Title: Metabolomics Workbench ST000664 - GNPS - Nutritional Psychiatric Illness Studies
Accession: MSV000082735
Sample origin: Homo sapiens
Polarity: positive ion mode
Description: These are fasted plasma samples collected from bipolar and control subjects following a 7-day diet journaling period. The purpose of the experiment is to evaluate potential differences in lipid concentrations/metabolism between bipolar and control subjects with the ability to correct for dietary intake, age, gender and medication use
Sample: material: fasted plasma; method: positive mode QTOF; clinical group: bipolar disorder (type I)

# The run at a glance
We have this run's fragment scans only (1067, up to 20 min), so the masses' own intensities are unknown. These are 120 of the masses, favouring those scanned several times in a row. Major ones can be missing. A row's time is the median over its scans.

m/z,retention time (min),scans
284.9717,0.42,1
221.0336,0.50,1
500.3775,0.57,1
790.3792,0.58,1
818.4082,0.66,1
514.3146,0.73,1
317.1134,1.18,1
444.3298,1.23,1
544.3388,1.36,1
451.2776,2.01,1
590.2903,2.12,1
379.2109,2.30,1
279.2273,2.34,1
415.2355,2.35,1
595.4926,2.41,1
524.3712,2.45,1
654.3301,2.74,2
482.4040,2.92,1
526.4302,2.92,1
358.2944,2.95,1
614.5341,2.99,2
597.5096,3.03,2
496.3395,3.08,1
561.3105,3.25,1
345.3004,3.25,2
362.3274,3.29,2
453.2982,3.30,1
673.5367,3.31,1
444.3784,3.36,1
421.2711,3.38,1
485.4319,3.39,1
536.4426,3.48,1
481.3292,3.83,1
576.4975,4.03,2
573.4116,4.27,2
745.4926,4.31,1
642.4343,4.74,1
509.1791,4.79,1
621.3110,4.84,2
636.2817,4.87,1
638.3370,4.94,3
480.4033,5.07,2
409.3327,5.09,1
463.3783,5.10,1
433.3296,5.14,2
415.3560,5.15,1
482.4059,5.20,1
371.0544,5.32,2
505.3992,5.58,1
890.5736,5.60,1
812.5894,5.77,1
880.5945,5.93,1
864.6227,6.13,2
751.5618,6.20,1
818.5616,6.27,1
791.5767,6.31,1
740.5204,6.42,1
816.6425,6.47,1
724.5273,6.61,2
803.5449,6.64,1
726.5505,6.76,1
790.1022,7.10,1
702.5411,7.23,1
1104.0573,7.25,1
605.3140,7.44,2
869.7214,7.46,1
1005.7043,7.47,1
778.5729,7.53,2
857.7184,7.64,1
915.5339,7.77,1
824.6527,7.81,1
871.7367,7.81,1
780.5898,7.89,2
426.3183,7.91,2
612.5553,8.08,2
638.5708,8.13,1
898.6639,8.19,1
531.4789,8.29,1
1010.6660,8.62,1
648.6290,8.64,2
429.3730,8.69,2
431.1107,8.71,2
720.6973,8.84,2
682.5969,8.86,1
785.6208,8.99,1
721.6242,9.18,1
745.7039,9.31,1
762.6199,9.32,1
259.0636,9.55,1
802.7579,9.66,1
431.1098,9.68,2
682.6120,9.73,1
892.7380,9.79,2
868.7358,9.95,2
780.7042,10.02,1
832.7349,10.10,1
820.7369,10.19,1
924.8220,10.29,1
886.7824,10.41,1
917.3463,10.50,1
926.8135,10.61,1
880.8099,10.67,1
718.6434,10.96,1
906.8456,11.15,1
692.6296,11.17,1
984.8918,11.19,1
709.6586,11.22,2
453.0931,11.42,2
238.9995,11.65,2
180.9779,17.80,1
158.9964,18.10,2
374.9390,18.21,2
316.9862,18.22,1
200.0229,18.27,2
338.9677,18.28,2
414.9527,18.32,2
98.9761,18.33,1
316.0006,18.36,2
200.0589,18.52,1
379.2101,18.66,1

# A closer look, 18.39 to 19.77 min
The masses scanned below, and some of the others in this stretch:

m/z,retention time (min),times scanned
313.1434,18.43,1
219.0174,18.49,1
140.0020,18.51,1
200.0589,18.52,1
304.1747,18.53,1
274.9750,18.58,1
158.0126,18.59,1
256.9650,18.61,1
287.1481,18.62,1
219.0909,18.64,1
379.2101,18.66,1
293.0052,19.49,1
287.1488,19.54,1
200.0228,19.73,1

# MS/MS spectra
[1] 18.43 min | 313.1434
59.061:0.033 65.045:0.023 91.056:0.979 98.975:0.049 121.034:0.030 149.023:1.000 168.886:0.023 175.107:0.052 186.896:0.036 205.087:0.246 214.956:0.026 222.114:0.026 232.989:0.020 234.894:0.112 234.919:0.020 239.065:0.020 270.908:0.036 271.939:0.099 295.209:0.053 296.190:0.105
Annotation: Likely Benzyl butyl phthalate, CCCCOC(=O)c1ccccc1C(=O)OCc1ccccc1 or a close isomer (C19H20O4, [M+H]+). Class: Benzene and substituted derivatives. A better scan would help confirm this.
Peak formulas, by exact mass:
149.023 C8H5O3+ (loss of C11H16O)
205.087 C12H13O3+ (loss of C7H8O)

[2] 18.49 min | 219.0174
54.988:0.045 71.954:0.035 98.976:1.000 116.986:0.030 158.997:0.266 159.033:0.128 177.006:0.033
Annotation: Reads as metal adduct ion.

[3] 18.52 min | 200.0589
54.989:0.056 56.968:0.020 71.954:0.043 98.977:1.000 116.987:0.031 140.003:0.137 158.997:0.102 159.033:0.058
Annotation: Likely calcium adduct ion: CaC7H14NO3+.

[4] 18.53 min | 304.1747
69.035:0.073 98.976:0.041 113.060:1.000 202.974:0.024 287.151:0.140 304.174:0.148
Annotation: [M+NH4]+ of C14H22O6, probably C=C(C)C(=O)OCCOCCOCCOC(=O)C(=C)C. Class: Carboxylic acids and derivatives.
Peak formulas, by exact mass:
113.060 C6H9O2+ from *CCOC(=O)C(=C)C
287.151 C14H23O6+ (loss of NH3)
304.174 C14H26NO6+ precursor
Chance of each structure for C14H22O6 [M+NH4]+:
C=C(C)C(=O)OCCOCCOCCOC(=O)C(=C)C 0.79
something else 0.21

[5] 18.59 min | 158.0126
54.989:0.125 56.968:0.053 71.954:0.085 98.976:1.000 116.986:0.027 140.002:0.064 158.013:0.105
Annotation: Reads as inorganic or metal-containing ion.

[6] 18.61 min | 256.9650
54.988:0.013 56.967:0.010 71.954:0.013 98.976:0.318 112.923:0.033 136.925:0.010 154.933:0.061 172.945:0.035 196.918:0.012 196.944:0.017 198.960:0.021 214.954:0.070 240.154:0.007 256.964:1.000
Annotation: Reads as inorganic or metal-containing ion.

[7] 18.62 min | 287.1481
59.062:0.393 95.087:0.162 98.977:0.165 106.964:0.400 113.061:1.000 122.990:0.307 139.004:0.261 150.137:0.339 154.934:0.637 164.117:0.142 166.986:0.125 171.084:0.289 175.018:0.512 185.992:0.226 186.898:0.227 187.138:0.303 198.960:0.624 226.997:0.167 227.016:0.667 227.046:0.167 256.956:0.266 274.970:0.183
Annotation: Tentative composition C14H23O6+. Some main peaks are unassigned, so the spectrum may be mixed.

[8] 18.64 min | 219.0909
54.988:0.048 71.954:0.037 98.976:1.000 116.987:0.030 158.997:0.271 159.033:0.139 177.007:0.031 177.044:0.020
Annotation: Reads as metal adduct ion.

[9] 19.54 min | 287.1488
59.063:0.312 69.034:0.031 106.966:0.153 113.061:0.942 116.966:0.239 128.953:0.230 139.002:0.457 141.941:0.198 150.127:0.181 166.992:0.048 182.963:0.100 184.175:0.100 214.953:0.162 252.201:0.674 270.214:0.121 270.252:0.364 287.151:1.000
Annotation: Tentative composition C14H23O6+. A better scan would help confirm this.

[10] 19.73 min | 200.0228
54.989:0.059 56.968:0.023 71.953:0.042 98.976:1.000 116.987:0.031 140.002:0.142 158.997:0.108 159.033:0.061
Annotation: Likely calcium adduct ion: CaC6H10NO4+.

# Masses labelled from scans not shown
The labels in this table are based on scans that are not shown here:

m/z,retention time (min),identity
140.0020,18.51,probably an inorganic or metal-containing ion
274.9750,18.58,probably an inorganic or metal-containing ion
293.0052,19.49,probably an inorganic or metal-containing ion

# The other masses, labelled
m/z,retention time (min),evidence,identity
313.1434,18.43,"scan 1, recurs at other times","likely Benzyl butyl phthalate or an isomer, C19H20O4 [M+H]+, usually a lab contaminant (perhaps background, or a peak's tail)"
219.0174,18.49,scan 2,probably a metal adduct ion
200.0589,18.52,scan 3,probably a calcium adduct ion
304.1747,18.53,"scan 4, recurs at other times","likely C=C(C)C(=O)OCCOCCOCCOC(=O)C(=C)C, C14H22O6 [M+NH4]+, usually a lab contaminant (perhaps background, or a peak's tail)"
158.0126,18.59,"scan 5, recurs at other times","probably an inorganic or metal-containing ion (perhaps background, or a peak's tail)"
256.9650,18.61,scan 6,probably an inorganic or metal-containing ion
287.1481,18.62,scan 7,tentatively C14H23O6+ (the spectrum may be mixed)
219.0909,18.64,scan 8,probably a metal adduct ion
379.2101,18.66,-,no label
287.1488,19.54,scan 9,tentatively C14H23O6+
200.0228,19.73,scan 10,probably a calcium adduct ion